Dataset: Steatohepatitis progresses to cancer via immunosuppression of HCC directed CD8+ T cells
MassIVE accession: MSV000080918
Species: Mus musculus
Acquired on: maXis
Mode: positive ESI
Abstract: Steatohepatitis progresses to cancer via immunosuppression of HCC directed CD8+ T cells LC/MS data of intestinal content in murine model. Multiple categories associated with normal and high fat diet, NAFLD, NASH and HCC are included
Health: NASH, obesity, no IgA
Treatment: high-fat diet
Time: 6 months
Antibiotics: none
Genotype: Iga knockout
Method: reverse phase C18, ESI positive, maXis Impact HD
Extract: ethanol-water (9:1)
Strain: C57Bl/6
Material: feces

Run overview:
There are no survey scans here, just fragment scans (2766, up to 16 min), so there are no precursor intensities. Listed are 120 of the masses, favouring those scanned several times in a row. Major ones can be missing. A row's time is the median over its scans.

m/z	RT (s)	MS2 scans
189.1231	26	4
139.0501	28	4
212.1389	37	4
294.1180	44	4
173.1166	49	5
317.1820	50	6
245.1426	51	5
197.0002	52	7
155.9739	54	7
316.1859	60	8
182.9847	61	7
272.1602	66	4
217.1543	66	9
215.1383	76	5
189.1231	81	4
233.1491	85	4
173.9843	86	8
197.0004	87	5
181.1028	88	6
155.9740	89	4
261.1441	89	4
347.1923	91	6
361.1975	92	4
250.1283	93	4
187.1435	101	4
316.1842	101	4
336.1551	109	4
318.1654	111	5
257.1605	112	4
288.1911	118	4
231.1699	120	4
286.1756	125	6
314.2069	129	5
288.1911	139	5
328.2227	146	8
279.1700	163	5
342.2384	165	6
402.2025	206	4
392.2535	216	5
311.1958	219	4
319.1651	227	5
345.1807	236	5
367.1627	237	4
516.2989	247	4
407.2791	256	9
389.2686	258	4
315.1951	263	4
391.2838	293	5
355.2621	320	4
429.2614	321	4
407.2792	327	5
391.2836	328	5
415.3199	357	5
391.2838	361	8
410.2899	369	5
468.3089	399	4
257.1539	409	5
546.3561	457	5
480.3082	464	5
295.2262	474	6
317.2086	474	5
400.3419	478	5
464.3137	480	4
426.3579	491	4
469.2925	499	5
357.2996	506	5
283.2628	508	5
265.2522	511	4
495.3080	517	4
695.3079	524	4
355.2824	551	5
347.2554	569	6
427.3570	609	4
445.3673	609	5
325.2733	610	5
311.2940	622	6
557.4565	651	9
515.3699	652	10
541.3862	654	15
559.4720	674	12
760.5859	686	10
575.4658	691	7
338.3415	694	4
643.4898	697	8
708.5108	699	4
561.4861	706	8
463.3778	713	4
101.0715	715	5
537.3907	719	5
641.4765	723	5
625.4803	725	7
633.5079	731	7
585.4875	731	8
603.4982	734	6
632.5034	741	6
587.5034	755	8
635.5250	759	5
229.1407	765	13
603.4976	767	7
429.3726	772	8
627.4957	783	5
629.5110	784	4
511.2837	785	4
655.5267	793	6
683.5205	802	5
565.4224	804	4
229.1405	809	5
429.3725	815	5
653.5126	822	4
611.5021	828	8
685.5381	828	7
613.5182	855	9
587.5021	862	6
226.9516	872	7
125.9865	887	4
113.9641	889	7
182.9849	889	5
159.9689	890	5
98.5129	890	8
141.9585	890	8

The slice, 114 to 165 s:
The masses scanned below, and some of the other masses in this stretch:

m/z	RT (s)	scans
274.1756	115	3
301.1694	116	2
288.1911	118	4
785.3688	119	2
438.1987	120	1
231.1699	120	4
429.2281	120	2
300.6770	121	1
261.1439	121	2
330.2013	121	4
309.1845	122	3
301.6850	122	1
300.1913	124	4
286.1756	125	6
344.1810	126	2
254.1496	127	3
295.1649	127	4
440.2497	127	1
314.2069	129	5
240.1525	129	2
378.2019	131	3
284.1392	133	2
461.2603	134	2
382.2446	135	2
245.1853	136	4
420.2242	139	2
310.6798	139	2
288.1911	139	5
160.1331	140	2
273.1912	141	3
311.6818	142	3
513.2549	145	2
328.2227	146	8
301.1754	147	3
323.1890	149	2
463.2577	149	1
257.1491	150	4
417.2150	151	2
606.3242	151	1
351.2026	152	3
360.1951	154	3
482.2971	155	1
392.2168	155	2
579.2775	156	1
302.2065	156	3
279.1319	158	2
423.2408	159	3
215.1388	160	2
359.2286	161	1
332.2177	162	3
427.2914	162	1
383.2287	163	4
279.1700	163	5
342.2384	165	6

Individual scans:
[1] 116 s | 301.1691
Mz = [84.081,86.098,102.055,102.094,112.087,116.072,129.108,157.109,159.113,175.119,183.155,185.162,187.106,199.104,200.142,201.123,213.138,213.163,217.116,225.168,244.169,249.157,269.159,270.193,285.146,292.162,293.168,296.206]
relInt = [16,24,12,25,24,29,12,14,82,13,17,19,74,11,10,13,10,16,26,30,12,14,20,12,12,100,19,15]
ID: By mass alone: 159.113 C7H15N2O2+, 112.087 C5H10N3+, 102.055 C4H8NO2+, 84.081 C5H10N+. Formula: undetermined. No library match.

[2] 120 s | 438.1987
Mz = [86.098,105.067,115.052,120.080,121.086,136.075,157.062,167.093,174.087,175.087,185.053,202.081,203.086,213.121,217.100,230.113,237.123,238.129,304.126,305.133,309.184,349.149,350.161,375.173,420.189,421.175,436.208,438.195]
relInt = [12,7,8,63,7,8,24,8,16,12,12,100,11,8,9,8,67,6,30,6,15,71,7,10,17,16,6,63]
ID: Losses from the precursor: H2O to 420.189. By mass alone: 174.087 C6H12N3O3+, 120.080 C8H10N+. Formula: undetermined. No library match.

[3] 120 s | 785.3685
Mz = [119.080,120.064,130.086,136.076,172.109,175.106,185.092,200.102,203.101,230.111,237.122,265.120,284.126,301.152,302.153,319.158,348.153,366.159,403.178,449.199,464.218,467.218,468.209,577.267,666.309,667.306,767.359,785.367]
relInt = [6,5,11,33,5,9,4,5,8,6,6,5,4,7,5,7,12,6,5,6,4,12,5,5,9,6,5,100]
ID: Losses from the precursor: H2O to 767.359. By mass alone: 136.076 C8H10NO+, 130.086 C6H12NO2+. Formula: undetermined. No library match.

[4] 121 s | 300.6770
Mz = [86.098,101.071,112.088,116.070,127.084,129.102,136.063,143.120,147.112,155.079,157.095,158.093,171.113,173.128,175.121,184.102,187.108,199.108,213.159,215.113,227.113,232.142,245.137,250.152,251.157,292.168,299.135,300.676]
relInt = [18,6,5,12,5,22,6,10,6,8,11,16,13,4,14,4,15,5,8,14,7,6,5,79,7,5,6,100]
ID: Formula: undetermined. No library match.

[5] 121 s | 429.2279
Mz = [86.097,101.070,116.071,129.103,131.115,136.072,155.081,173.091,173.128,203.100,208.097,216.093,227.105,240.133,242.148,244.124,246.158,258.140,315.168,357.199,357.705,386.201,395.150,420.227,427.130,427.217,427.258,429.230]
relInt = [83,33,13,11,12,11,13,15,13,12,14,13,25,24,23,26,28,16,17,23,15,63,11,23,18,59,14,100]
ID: By mass alone: 173.091 C7H13N2O3+, 129.103 C6H13N2O+, 116.071 C5H10NO2+, 86.097 C5H12N+. Formula: undetermined. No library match.

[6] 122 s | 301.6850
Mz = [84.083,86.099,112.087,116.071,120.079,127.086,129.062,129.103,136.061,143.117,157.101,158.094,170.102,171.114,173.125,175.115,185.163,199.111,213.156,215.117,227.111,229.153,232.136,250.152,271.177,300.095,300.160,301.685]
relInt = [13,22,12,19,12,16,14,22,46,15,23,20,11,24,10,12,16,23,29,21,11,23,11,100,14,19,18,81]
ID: Formula: undetermined. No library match.

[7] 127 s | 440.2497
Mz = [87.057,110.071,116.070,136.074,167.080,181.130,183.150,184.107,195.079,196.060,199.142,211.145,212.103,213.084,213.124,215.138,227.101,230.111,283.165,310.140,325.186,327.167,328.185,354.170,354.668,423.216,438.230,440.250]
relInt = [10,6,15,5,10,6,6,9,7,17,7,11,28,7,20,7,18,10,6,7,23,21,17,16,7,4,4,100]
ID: Likely formula C20H33N5O6 ([M+H]+, ion C20H34N5O6+).
Peak formulas, by exact mass:
  110.071: C5H8N3+
  181.130: C5H17N4O3+
  183.150: C10H19N2O+
  184.107: C8H14N3O2+
  195.079: C12H9N3+•
  196.060: C9H10NO4+
  211.145: C11H19N2O2+
  212.103: C9H14N3O3+
  227.101: C8H13N5O3+•
  283.165: C14H23N2O4+
  310.140: C14H20N3O5+
  325.186: C15H25N4O4+
  327.167: C14H23N4O5+
  354.170: C19H22N4O3+•
  440.250: C20H34N5O6+ (precursor)

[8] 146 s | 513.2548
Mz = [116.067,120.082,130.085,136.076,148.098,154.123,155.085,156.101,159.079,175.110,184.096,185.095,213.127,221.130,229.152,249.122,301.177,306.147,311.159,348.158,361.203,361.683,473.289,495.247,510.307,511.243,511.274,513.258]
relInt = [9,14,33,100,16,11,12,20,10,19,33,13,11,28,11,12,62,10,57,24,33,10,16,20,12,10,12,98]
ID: By mass alone: 155.085 C12H11+, 154.123 C9H16NO+, 136.076 C8H10NO+. Ranked ion formulas (unconfirmed): C23H37N4O9+ 0.17. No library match.

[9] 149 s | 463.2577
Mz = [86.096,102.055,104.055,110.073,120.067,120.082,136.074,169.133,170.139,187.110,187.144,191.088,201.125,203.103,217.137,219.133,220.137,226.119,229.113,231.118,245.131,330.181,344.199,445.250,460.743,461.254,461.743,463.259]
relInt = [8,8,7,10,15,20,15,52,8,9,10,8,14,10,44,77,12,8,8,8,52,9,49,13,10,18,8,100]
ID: Likely formula C20H38N4O6S ([M+H]+, ion C20H39N4O6S+).
Peak formulas, by exact mass:
  86.096: C5H12N+
  102.055: C4H8NO2+
  136.074: C6H8N4+•
  169.133: C9H17N2O+
  187.110: C11H13N3+•
  187.144: C9H19N2O2+
  191.088: C12H15S+
  201.125: C12H15N3+•
  203.103: C8H15N2O4+
  217.137: C10H21N2OS+
  219.133: C9H19N2O4+
  226.119: C10H16N3O3+
  245.131: C11H21N2O2S+
  330.181: C18H24N3O3+
  344.199: C16H30N3O3S+
  463.259: C20H39N4O6S+ (precursor)

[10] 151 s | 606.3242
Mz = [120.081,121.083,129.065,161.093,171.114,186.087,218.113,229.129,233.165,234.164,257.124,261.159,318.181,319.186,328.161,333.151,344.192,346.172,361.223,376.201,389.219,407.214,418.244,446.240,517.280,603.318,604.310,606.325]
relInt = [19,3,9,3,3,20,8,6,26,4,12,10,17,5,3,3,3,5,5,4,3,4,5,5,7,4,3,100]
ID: Likely formula C28H43N7O8 ([M+H]+, ion C28H44N7O8+). Likely class: Polypeptides.
Peak formulas, by exact mass:
  120.081: C8H10N+
  129.065: C5H9N2O2+
  161.093: C6H13N2O3+
  186.087: C7H12N3O3+
  218.113: C8H16N3O4+
  229.129: C9H17N4O3+
  233.165: C14H21N2O+
  261.159: C15H21N2O2+
  318.181: C17H24N3O3+
  328.161: C13H22N5O5+
  333.151: C11H21N6O6+
  344.192: C14H26N5O5+
  346.172: C13H24N5O6+
  376.201: C20H28N2O5+•
  407.214: C16H31N4O8+
  446.240: C22H32N5O5+
  606.325: C28H44N7O8+ (precursor)

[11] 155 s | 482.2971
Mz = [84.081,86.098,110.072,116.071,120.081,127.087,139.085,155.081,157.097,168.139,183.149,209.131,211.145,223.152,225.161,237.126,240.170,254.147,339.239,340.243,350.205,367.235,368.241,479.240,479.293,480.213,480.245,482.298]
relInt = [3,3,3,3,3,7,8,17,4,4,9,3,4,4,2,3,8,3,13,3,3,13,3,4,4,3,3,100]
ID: Likely formula C23H39N5O6 ([M+H]+, ion C23H40N5O6+). Likely class: Polypeptides.
Peak formulas, by exact mass:
  84.081: C5H10N+
  110.072: C5H8N3+
  116.071: C5H10NO2+
  120.081: C8H10N+
  127.087: C6H11N2O+
  139.085: C5H9N5+•
  155.081: C7H11N2O2+
  157.097: C7H13N2O2+
  183.149: C10H19N2O+
  211.145: C11H19N2O2+
  240.170: C12H22N3O2+
  339.239: C17H31N4O3+
  367.235: C18H31N4O4+
  482.298: C23H40N5O6+ (precursor)

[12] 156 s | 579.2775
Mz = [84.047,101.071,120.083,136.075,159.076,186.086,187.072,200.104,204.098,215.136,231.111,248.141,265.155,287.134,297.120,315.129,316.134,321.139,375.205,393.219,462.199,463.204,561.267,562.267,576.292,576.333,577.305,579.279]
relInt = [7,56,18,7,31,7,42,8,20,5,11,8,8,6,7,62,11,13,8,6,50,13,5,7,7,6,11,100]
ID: Likely formula C26H38N6O9 ([M+H]+, ion C26H39N6O9+). Likely class: Carboxylic acids and derivatives.
Peak formulas, by exact mass:
  101.071: C4H9N2O+
  136.075: C8H10NO+
  159.076: C6H11N2O3+
  187.072: C7H11N2O4+
  204.098: C7H14N3O4+
  231.111: C11H13N5O+•
  248.141: C15H20O3+•
  265.155: C14H21N2O3+
  297.120: C12H17N4O5+
  315.129: C12H19N4O6+
  321.139: C11H21N4O7+
  375.205: C24H27N2O2+
  393.219: C24H29N2O3+
  561.267: C26H37N6O8+ (H2O lost)
  579.279: C26H39N6O9+ (precursor)

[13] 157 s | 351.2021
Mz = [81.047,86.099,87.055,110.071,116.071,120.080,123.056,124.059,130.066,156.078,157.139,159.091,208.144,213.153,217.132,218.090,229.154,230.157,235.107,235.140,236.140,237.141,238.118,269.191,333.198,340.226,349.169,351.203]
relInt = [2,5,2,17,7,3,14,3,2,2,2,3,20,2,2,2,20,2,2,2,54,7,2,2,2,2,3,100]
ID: Ion formula probably C17H27N4O4+.
Peak formulas, by exact mass:
  110.071: C5H8N3+
  116.071: C5H10NO2+
  120.080: C8H10N+
  123.056: C6H7N2O+
  159.091: C10H11N2+
  208.144: C11H18N3O+
  229.154: C11H21N2O3+
  235.140: C8H19N4O4+
  236.140: C12H18N3O2+
  351.203: C17H27N4O4+ (precursor)

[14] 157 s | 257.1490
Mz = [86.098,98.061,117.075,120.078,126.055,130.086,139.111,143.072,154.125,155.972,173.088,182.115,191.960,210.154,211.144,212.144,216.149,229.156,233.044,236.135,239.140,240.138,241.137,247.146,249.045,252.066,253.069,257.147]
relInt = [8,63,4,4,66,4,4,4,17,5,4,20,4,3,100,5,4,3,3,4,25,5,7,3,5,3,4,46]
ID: Likely formula C12H20N2O4 ([M+H]+, ion C12H21N2O4+). Likely class: Carboxylic acids and derivatives. This scan alone may not settle the call.
Candidates for C12H20N2O4 [M+H]+, with the chance of each:
  CCC(C)C(NC(=O)CN1CCCC1=O)C(=O)O: 0.31
  CCC(C)C(NC(=O)C1CCCN1C=O)C(=O)O (in silico): 0.07
  CCC(C)C(NC(=O)C1CCC(=O)N1C)C(=O)O: 0.04
  none of these: 0.58
Peak formulas, by exact mass:
  98.061: C5H8NO+
  126.055: C6H8NO2+
  211.144: C11H19N2O2+ (CH2O2 lost)
  239.140: C12H19N2O3+ (H2O lost)
  257.147: C12H21N2O4+ (precursor)

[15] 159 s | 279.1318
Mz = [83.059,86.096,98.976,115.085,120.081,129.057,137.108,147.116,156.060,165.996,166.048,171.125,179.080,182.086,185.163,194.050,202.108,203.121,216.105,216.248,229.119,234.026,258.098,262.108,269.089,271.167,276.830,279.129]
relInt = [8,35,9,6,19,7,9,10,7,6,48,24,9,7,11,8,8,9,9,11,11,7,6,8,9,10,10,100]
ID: By mass alone: 120.081 C8H10N+, 86.096 C5H12N+. Formula: undetermined. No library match.

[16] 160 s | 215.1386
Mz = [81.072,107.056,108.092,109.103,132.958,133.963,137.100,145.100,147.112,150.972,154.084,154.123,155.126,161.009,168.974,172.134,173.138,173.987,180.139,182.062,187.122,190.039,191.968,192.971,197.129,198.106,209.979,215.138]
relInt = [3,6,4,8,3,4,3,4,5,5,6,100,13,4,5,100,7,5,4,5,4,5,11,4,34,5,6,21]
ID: Ion formula probably C10H19N2O3+. This scan alone may not settle the call.
Peak formulas, by exact mass:
  147.112: C6H15N2O2+ (C4H4O lost)
  154.123: C9H16NO+ (CH3NO2 lost)
  172.134: C9H18NO2+ (HNCO lost)
  197.129: C10H17N2O2+ (H2O lost)
  215.138: C10H19N2O3+ (precursor)

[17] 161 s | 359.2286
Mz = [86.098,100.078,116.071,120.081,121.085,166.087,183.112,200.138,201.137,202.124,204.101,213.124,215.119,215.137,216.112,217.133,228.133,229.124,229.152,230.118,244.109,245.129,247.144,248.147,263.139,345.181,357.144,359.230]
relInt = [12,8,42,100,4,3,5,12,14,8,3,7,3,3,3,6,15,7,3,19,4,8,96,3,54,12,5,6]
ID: Ion formula probably C16H31N4O5+.
Peak formulas, by exact mass:
  116.071: C5H10NO2+
  120.081: C8H10N+
  183.112: C9H15N2O2+
  217.133: C13H17N2O+
  230.118: C14H16NO2+
  245.129: C14H17N2O2+
  247.144: C14H19N2O2+
  263.139: C14H19N2O3+
  359.230: C16H31N4O5+ (precursor)

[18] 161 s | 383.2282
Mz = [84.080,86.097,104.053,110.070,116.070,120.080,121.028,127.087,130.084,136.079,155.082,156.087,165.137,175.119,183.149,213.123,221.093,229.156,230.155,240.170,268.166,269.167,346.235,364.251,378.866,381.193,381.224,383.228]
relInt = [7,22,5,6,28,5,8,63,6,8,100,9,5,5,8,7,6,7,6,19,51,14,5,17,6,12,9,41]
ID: Likely formula C18H30N4O5 ([M+H]+, ion C18H31N4O5+). Likely class: Polypeptides.
Candidates for C18H30N4O5 [M+H]+, with the chance of each:
  CCC(C)C(NC(=O)C1CCCN1C(=O)CN)C(=O)N1CCCC1C(=O)O: 0.15
  CC(C)CC(NC(=O)C1CCCN1C(=O)CN)C(=O)N1CCCC1C(=O)O (in silico): 0.04
  none of these: 0.81
Peak formulas, by exact mass:
  84.080: C5H10N+
  86.097: C5H12N+
  116.070: C5H10NO2+
  120.080: C8H10N+
  121.028: C7H5O2+
  127.087: C6H11N2O+
  155.082: C7H11N2O2+
  175.119: C6H15N4O2+
  183.149: C10H19N2O+
  213.123: C10H17N2O3+
  240.170: C12H22N3O2+
  268.166: C13H22N3O3+
  383.228: C18H31N4O5+ (precursor)

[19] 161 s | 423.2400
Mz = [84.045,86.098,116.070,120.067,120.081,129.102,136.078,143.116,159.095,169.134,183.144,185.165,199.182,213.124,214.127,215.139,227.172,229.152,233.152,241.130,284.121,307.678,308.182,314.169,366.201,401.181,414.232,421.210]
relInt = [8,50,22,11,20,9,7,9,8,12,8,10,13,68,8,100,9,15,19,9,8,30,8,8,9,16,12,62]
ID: By mass alone: 169.134 C9H17N2O+, 120.081 C8H10N+, 116.070 C5H10NO2+. Formula: undetermined. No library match.

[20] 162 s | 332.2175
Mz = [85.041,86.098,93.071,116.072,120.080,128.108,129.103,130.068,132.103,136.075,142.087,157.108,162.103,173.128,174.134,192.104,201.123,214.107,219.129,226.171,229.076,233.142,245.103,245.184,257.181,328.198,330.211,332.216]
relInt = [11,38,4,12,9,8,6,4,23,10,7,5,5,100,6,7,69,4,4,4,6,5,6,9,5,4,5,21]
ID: Ion formula C15H30N3O5+; adduct and structure open. This scan alone may not settle the call.
Candidates for C15H29N3O5 [M+H]+, with the chance of each:
  Ser-Leu-Leu, CC(C)CC(NC(=O)C(CC(C)C)NC(=O)C(N)CO)C(=O)O: 0.16
  Ser-Ile-Ile, CCC(C)C(NC(=O)C(NC(=O)C(N)CO)C(C)CC)C(=O)O: 0.13
  Ser-Ile-Leu, CCC(C)C(NC(=O)C(N)CO)C(=O)NC(CC(C)C)C(=O)O: 0.09
  Ser-Leu-Ile, CCC(C)C(NC(=O)C(CC(C)C)NC(=O)C(N)CO)C(=O)O: 0.07
  none of these: 0.55
Peak formulas, by exact mass:
  120.080: C8H10N+
  129.103: C6H13N2O+
  136.075: C8H10NO+
  162.103: C9H12N3+
  173.128: C8H17N2O2+
  201.123: C9H17N2O3+
  214.107: C10H16NO4+
  332.216: C15H30N3O5+ (precursor)

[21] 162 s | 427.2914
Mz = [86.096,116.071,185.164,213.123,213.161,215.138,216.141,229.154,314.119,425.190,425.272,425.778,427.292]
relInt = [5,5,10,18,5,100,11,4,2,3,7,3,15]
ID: Likely formula C21H38N4O5 ([M+H]+, ion C21H39N4O5+). Likely class: Polypeptides.
Candidates for C21H38N4O5 [M+H]+, with the chance of each:
  CC(C)CC(NC(=O)C(N)C(C)C)C(=O)N1CCCC1C(=O)NC(C(=O)O)C(C)C: 0.08
  CCC(C)C(NC(=O)C(N)C(C)C)C(=O)N1CCCC1C(=O)NC(C(=O)O)C(C)C (in silico): 0.05
  CC(C)CC(N)C(=O)NC(C(=O)N1CCCC1C(=O)NC(C(=O)O)C(C)C)C(C)C (in silico): 0.04
  CCC(C)C(N)C(=O)NC(C(=O)N1CCCC1C(=O)NC(C(=O)O)C(C)C)C(C)C (in silico): 0.03
  none of these: 0.80
Peak formulas, by exact mass:
  86.096: C5H12N+
  116.071: C5H10NO2+
  213.123: C10H17N2O3+
  213.161: C11H21N2O2+
  215.138: C10H19N2O3+
  427.292: C21H39N4O5+ (precursor)

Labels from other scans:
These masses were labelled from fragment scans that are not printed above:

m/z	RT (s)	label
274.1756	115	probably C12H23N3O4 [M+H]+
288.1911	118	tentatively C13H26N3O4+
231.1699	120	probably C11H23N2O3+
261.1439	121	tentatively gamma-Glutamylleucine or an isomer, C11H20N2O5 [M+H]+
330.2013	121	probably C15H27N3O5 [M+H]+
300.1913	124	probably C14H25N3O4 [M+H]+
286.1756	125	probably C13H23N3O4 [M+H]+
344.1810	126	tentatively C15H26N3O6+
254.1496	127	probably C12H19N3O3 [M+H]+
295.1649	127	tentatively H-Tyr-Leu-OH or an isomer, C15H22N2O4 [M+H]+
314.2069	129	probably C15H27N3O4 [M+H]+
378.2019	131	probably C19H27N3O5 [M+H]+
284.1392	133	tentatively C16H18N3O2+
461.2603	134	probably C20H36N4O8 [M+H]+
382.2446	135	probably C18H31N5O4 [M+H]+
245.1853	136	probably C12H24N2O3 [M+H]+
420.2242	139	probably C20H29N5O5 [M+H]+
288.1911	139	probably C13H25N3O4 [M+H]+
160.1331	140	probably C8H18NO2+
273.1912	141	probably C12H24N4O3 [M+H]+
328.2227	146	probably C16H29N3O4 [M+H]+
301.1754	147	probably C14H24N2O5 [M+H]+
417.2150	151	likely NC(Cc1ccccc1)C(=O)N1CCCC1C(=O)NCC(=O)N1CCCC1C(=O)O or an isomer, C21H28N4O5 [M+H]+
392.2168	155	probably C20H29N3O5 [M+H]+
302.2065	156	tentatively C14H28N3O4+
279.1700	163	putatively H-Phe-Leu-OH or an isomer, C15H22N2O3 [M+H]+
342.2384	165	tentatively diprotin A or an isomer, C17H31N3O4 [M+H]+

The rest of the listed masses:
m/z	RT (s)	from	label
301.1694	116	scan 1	unknown
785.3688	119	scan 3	unknown
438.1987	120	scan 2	unknown
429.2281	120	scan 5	unknown
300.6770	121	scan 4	unknown
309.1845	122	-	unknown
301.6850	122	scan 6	unknown
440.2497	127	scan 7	probably C20H33N5O6 [M+H]+
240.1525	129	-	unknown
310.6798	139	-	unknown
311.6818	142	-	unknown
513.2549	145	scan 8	unknown
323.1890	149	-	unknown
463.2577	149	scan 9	probably C20H38N4O6S [M+H]+
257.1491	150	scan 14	probably C12H20N2O4 [M+H]+
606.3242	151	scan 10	probably C28H43N7O8 [M+H]+
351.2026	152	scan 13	tentatively C17H27N4O4+
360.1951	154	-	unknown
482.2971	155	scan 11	probably C23H39N5O6 [M+H]+
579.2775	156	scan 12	probably C26H38N6O9 [M+H]+
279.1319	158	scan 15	unknown
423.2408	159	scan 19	unknown
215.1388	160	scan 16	tentatively C10H19N2O3+
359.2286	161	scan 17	tentatively C16H31N4O5+
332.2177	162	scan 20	probably C15H30N3O5+
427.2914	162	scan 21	probably C21H38N4O5 [M+H]+
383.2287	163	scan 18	probably C18H30N4O5 [M+H]+